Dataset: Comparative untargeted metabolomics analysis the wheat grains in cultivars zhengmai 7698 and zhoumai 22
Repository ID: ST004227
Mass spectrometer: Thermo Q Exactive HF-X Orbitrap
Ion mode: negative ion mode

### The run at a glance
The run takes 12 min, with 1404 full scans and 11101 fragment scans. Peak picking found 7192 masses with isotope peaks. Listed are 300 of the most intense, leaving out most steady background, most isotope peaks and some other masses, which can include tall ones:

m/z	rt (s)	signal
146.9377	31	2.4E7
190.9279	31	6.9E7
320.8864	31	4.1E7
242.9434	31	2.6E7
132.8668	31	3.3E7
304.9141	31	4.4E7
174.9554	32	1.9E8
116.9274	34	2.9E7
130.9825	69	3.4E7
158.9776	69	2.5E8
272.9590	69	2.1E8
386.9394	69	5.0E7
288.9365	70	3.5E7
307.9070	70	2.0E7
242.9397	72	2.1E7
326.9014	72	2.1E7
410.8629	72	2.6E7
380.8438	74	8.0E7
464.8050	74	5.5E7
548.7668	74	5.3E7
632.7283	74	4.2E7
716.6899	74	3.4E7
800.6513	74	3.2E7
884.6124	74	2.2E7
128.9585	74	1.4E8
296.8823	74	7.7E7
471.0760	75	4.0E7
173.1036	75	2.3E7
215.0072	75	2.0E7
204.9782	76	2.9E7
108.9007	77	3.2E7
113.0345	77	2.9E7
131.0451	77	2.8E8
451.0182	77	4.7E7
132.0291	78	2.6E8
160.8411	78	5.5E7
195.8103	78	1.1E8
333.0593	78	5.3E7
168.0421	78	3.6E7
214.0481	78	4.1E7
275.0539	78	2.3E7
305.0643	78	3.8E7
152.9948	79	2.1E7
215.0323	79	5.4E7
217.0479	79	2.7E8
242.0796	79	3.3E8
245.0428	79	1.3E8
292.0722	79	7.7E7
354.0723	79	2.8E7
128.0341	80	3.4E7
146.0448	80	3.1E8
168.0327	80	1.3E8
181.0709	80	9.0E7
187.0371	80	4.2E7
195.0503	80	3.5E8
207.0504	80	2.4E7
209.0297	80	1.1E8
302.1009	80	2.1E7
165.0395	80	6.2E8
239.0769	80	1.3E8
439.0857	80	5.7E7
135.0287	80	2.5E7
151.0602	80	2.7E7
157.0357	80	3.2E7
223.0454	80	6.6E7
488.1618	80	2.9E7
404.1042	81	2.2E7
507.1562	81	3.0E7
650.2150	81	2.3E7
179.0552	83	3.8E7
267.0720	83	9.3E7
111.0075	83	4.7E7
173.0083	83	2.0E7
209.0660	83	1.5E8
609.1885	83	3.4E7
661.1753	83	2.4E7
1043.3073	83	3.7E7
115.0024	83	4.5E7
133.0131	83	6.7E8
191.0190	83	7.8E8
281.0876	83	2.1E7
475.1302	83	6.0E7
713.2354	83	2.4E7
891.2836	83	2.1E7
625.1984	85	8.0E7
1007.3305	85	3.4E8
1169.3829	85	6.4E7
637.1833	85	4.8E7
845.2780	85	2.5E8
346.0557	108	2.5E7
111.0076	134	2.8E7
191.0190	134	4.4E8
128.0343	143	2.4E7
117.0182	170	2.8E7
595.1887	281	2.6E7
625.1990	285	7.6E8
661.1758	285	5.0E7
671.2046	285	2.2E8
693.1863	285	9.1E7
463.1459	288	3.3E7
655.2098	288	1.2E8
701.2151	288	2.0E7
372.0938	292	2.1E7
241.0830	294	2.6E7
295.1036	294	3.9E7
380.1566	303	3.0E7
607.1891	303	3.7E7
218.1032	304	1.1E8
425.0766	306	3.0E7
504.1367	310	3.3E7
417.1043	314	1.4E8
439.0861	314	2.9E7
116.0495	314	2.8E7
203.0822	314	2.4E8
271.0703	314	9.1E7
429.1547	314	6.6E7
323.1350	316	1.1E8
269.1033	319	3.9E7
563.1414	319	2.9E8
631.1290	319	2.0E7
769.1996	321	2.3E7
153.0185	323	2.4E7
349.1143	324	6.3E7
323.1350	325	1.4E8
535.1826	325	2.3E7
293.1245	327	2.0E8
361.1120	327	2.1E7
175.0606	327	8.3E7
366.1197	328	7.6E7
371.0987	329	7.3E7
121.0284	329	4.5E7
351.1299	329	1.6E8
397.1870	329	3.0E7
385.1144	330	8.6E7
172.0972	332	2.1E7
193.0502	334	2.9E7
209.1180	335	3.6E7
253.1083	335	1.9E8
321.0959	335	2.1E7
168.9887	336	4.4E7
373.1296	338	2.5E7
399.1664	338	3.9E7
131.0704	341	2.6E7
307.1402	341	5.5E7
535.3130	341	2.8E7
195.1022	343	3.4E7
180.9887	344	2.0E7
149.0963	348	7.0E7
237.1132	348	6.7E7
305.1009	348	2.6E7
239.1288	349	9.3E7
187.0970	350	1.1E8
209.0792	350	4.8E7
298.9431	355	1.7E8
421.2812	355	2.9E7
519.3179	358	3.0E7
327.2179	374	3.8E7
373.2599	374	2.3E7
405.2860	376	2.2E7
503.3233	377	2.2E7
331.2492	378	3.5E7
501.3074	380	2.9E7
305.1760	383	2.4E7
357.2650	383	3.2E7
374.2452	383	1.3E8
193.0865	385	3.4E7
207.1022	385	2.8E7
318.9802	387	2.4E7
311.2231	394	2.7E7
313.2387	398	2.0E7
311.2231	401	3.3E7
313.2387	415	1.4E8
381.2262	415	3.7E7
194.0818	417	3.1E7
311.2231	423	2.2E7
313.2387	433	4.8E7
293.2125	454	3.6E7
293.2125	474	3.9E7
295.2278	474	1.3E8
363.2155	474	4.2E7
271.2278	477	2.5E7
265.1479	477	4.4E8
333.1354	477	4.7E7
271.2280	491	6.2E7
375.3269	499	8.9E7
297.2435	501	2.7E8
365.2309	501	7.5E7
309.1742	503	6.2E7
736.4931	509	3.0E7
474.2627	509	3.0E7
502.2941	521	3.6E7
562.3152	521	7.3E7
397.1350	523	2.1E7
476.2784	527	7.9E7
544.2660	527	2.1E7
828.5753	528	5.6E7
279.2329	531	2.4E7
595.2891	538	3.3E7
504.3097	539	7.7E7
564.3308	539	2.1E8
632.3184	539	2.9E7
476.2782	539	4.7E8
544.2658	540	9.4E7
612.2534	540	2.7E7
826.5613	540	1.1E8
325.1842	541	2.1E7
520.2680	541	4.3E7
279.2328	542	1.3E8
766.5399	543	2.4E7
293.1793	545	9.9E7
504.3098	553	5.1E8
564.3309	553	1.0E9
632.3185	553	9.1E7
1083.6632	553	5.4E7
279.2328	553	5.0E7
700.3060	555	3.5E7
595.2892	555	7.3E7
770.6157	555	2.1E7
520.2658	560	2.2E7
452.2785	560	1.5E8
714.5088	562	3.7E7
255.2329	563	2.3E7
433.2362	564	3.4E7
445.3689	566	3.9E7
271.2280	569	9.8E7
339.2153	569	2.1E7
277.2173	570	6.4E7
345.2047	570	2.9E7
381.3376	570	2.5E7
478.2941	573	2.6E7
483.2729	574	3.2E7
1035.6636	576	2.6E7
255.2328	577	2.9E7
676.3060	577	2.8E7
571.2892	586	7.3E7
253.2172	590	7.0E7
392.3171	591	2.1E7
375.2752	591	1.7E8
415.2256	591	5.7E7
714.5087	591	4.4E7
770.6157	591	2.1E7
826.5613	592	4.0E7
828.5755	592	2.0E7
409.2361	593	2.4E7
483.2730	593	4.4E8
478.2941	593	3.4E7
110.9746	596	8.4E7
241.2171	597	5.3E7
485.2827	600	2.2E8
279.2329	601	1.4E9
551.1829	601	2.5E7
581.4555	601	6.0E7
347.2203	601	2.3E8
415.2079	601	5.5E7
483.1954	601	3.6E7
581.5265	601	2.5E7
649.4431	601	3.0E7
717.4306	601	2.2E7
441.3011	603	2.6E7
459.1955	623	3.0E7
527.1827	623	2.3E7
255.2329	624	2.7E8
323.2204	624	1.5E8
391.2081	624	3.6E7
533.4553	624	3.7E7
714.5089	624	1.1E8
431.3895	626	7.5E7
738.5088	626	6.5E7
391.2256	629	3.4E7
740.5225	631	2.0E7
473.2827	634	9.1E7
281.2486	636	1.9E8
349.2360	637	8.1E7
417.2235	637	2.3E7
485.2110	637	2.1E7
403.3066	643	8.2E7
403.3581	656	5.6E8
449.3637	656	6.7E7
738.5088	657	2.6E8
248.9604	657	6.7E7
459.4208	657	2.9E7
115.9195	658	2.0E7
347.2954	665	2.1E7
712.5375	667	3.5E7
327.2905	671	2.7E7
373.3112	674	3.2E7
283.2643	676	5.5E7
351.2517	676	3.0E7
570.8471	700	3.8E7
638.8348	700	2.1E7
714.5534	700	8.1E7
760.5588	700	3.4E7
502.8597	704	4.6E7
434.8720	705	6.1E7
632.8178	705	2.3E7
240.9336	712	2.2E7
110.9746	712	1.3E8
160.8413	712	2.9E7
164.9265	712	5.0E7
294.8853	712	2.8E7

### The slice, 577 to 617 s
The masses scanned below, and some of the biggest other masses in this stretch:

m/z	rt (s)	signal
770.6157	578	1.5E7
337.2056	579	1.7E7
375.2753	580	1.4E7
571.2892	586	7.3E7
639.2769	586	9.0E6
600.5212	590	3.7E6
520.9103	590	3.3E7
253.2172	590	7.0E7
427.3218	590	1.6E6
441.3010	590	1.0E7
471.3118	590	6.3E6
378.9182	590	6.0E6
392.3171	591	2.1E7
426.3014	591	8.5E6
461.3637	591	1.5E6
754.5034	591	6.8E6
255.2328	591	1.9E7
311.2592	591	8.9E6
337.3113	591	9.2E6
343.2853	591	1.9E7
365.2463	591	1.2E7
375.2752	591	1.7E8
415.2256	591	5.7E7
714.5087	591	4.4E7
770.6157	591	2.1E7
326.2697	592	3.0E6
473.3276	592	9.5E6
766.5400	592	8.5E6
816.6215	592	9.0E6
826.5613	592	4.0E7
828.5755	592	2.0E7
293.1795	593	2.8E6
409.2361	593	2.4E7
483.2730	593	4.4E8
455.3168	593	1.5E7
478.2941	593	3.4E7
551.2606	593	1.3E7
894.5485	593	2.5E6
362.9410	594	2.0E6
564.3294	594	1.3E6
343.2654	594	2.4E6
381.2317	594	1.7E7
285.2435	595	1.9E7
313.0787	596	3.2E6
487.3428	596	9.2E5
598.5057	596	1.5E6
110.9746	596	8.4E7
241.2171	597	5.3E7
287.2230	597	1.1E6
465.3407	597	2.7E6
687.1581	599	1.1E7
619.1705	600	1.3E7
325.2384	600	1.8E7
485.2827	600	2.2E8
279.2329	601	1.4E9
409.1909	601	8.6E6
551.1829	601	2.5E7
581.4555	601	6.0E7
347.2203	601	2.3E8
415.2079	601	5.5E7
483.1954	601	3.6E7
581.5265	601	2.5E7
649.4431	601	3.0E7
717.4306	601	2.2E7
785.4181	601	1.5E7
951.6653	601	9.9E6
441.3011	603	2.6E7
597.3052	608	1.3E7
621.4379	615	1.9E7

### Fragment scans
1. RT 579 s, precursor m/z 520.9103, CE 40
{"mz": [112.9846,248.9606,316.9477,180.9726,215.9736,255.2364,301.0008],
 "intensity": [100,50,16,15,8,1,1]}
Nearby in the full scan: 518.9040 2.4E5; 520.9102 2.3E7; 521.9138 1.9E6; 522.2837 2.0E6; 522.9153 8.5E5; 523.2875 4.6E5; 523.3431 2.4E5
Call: Likely inorganic or metal-containing ion.

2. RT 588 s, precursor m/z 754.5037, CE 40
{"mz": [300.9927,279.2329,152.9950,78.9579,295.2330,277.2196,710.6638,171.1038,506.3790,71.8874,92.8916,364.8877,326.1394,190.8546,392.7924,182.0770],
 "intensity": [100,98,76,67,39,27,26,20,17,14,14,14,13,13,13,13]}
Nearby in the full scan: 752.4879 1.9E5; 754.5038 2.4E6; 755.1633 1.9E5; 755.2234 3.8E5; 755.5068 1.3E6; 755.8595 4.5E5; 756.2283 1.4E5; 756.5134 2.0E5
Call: Tentative composition C41H73NO9P-. This scan alone may not settle the call.

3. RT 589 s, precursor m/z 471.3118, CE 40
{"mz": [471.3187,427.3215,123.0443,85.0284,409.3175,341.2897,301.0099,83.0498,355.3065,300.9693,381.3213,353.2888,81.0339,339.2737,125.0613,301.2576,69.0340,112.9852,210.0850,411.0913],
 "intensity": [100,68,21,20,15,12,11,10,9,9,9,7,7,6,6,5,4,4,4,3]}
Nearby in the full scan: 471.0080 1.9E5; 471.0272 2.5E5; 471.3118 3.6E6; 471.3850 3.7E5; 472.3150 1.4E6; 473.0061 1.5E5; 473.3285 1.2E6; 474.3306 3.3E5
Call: No formula scored well. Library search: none.

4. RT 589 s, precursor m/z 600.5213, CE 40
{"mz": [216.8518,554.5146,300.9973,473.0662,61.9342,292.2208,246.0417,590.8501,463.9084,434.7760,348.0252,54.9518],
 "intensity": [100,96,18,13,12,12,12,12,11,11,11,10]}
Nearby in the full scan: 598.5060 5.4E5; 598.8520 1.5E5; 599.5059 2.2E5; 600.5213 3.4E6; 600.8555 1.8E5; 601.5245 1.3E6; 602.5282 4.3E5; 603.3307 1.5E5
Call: Tentative composition C35H70NO6-. Some main peaks are unassigned, so the spectrum may be mixed.

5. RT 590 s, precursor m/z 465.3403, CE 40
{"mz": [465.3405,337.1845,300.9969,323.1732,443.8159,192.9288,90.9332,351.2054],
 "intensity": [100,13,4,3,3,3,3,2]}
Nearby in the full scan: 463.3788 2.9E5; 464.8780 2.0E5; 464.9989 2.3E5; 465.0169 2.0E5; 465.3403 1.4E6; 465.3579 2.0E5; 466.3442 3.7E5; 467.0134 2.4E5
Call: Tentative composition C28H47O5-. What was isolated is the M+2 isotope of that ion.

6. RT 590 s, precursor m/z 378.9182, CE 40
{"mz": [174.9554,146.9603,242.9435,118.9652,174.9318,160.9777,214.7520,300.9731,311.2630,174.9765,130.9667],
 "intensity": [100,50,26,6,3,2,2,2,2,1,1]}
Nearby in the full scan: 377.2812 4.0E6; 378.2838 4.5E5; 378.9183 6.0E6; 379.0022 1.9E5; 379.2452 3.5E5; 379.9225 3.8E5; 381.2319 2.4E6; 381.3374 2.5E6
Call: Likely inorganic or metal-containing ion.

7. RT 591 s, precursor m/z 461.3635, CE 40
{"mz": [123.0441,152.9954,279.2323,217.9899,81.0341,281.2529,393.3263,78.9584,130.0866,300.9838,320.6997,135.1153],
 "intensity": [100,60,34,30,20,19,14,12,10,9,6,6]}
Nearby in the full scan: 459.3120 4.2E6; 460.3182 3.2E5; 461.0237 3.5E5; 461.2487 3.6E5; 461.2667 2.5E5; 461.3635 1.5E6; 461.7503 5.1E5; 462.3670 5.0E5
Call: No formula scored well. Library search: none.

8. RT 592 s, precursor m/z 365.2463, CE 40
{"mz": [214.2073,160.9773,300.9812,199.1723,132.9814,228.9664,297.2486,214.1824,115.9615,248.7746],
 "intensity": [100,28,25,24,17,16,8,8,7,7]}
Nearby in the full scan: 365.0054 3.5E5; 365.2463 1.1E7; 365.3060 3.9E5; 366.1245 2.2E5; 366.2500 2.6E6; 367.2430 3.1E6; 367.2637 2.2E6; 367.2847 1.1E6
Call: Tentative composition C19H38ClO4-. Another ion of the same compound would help confirm this.

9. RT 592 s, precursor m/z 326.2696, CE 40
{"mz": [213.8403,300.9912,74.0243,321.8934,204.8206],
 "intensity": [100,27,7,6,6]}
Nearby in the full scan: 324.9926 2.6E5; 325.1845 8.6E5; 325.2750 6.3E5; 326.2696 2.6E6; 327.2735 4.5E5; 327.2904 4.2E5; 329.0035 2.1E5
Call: The ion is C19H36NO3-. May be an in-source fragment. Some main peaks are unassigned, so the spectrum may be mixed.

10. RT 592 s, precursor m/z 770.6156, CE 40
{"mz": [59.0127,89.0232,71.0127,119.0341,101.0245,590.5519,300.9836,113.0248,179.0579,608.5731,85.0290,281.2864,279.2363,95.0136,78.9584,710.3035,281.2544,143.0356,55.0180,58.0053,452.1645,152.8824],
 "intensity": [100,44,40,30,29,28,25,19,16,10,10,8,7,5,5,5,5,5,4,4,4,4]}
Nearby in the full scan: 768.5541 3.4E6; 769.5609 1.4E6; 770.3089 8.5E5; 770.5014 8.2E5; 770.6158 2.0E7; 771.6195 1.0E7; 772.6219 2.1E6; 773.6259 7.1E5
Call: Probably HexCer 38:1;O3, C44H85NO9, as [M-H]-.
Assigned peaks:
- 55.0180 = C3H3O-
- 59.0127 = C2H3O2-
- 71.0127 = C3H3O2-
- 85.0290 = C4H5O2-
- 89.0232 = C3H5O3-
- 95.0136 = C5H3O2-
- 101.0245 = C4H5O3-
- 119.0341 = C4H7O4-
- 179.0579 = C9H9NO3-•
- 608.5731 = C42H74NO-

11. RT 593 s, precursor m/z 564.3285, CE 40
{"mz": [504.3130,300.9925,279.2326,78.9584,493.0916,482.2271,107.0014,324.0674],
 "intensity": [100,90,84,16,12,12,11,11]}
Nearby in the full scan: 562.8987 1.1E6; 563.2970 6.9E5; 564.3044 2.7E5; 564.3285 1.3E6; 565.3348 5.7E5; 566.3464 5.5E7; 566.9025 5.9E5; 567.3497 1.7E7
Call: Tentative composition C27H51NO9P-.

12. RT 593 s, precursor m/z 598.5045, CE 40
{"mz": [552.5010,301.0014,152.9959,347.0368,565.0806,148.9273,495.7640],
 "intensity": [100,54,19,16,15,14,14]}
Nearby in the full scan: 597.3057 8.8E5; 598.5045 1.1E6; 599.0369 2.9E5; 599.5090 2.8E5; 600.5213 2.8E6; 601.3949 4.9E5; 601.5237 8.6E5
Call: Tentative composition C35H68NO6-.

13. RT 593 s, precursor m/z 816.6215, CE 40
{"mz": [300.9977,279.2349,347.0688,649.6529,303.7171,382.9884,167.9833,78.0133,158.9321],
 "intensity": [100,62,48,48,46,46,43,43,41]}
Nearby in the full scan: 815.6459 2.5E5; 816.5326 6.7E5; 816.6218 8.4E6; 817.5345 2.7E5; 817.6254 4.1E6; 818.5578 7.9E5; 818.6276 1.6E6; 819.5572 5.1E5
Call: Appears at about the same time as scan 10, and the two masses fit one molecule, C44H85NO9, as [M-H]- there and [M+HCOO]- here. So this ion is probably C45H86NO11-.

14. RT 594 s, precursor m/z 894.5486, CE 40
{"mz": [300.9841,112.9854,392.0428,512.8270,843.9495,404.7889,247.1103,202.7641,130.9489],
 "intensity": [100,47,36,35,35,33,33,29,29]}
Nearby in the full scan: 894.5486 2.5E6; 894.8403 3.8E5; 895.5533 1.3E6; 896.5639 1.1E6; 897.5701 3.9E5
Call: Tentative composition C46H82NNaO12P-. Another ion of the same compound would help confirm this.

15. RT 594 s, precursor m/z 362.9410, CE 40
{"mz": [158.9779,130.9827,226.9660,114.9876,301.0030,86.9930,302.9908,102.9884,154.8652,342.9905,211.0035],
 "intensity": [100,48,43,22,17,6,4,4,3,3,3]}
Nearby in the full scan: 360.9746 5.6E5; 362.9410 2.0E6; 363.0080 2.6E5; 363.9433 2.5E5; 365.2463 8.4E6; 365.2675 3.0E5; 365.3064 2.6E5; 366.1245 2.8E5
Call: Likely inorganic or metal-containing ion.

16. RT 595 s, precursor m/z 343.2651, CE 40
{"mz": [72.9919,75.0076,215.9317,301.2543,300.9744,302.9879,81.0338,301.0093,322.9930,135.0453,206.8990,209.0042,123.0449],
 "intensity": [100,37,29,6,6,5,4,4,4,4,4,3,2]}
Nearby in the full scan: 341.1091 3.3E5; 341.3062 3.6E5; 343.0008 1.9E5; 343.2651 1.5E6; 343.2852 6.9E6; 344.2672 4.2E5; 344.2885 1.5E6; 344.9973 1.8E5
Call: No formula scored well. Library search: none. The spectrum may be mixed.

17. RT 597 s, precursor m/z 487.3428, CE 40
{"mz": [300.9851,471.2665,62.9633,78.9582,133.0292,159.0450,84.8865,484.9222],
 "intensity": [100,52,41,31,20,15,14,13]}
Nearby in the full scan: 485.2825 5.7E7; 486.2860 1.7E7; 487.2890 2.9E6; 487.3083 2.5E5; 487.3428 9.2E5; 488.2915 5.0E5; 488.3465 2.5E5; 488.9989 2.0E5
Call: Tentative composition C30H47O5-. The spectrum may be mixed.

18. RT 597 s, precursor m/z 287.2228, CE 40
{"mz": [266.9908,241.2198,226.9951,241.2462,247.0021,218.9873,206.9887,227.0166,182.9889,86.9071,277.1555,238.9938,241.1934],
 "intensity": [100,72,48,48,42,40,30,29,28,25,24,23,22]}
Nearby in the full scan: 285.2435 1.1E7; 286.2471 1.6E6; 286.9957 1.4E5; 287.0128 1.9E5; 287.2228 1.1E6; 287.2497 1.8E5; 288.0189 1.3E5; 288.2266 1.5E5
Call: Tentative composition C16H31O4-. Another ion of the same compound would help confirm this. Some main peaks are unassigned, so the spectrum may be mixed.

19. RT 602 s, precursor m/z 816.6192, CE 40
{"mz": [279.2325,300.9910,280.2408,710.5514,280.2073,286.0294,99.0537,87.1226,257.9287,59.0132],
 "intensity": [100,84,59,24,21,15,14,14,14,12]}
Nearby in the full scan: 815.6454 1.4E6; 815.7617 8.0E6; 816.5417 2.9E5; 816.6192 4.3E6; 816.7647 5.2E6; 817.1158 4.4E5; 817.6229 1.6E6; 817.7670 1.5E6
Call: Comes out with scan 10, and together they fit one molecule, C44H85NO9, as [M-H]- there and [M+HCOO]- here. That would make the ion C45H86NO11-.

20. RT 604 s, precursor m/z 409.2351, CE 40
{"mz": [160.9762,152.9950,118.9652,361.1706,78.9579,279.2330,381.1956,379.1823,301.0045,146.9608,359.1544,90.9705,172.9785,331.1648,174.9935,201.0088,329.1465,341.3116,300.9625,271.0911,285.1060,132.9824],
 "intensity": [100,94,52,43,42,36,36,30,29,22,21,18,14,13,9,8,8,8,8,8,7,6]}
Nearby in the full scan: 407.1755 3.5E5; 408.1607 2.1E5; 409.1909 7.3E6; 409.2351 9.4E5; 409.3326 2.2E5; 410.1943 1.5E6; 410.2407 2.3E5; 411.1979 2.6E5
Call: The ion is C19H38O7P-. The spectrum may be mixed.

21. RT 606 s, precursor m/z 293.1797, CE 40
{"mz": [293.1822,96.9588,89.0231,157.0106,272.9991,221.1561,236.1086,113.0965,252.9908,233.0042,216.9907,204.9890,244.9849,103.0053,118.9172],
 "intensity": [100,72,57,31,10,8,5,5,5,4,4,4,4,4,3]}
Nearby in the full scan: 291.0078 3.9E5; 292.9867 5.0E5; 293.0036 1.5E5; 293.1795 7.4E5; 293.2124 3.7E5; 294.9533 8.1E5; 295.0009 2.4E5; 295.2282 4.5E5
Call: Candidate ion formulas, none certain: C14H29O4S- 0.67. The first would be C14H30O4S as [M-H]-. If C14H29O4S-: assigned ions: 221.1561 C11H25O2S-, 113.0965 C7H13O-, 96.9588 HO4S-, 89.0231 C3H5O3-. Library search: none. The spectrum may be mixed.

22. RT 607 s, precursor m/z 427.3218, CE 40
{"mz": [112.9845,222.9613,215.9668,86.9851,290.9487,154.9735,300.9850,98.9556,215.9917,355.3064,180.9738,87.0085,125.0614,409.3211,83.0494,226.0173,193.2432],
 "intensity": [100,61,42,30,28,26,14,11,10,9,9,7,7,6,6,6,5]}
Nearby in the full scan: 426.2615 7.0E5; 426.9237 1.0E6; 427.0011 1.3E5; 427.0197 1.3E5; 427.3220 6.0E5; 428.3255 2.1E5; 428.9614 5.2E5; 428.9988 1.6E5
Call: No formula scored well. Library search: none. The spectrum may be mixed.

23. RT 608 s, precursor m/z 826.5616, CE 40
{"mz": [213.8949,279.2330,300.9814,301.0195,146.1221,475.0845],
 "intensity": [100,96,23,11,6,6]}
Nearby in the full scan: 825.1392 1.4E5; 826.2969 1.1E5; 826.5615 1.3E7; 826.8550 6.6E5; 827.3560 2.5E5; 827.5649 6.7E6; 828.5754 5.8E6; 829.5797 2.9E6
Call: Tentative composition C45H81NO10P-. Some main peaks are unassigned, so the spectrum may be mixed.

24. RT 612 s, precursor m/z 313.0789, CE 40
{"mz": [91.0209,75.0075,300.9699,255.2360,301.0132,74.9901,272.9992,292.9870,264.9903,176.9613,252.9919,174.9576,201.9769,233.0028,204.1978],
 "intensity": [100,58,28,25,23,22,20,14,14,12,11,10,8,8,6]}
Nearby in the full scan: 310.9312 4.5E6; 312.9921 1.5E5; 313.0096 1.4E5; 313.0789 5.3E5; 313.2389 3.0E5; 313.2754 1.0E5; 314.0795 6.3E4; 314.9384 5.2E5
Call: Candidate ion formulas, none certain: C11H21O6S2- 0.15. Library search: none. The spectrum may be mixed.

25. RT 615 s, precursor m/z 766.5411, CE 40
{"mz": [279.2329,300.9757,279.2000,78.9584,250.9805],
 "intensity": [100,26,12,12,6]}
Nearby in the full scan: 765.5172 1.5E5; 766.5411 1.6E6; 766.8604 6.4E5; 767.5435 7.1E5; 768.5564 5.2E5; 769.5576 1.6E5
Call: Tentative composition C43H77NO8P-.

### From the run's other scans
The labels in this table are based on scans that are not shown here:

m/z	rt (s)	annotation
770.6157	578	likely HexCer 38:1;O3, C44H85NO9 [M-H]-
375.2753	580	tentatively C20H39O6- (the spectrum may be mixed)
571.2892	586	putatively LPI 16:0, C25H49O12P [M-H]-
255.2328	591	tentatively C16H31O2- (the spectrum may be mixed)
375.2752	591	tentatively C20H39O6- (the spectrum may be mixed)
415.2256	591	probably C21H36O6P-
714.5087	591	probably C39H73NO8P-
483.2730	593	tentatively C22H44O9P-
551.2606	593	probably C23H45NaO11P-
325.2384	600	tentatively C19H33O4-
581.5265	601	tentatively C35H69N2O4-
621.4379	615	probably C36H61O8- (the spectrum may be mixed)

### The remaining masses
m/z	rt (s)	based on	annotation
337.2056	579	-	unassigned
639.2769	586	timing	probably [M-H+HCOONa]- of the molecule that gives 571.2892 (putatively LPI 16:0)
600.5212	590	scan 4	tentatively C35H70NO6- (the spectrum may be mixed)
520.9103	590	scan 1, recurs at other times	probably an inorganic or metal-containing ion (perhaps background, or a peak's tail)
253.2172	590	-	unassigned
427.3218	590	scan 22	unassigned
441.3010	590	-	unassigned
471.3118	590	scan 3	unassigned
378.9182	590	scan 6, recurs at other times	probably an inorganic or metal-containing ion (perhaps background, or a peak's tail)
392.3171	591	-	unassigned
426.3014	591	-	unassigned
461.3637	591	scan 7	unassigned
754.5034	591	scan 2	tentatively C41H73NO9P-
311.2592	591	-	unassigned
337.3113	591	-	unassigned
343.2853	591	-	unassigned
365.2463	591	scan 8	tentatively C19H38ClO4-
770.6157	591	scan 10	likely HexCer 38:1;O3, C44H85NO9 [M-H]-
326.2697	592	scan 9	probably C19H36NO3- (the spectrum may be mixed)
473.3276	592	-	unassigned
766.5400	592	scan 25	tentatively C43H77NO8P-
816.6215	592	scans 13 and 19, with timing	probably [M+HCOO]- of the molecule that gives 770.6157 (likely HexCer 38:1;O3)
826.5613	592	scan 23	tentatively C45H81NO10P- (the spectrum may be mixed)
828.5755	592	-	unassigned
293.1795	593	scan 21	unassigned
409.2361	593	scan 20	probably C19H38O7P- (the spectrum may be mixed)
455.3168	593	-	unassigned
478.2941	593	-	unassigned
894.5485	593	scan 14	tentatively C46H82NNaO12P-
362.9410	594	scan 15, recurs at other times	probably an inorganic or metal-containing ion (perhaps background, or a peak's tail)
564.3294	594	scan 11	tentatively C27H51NO9P-
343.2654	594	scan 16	unassigned
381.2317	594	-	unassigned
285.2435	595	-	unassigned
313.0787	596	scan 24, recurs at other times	unassigned (perhaps background, or a peak's tail)
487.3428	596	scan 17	tentatively C30H47O5- (the spectrum may be mixed)
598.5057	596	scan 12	tentatively C35H68NO6-
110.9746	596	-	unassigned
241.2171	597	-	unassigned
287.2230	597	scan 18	tentatively C16H31O4- (the spectrum may be mixed)
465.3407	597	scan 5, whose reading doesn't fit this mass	unassigned
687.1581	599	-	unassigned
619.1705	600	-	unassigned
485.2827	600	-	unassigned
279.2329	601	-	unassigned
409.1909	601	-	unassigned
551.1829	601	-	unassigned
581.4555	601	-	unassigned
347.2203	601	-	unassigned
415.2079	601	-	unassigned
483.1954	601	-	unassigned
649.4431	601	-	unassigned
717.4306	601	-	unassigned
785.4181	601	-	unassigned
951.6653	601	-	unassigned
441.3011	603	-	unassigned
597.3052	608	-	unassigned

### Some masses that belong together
- At 586 s, 2 masses probably come from one molecule, putatively LPI 16:0 (C25H49O12P): 571.2892 [M-H]- and 639.2769 [M-H+HCOONa]-.
- At 591 s, 2 masses probably come from one molecule, likely HexCer 38:1;O3 (C44H85NO9): 770.6157 [M-H]- and 816.6215 [M+HCOO]-.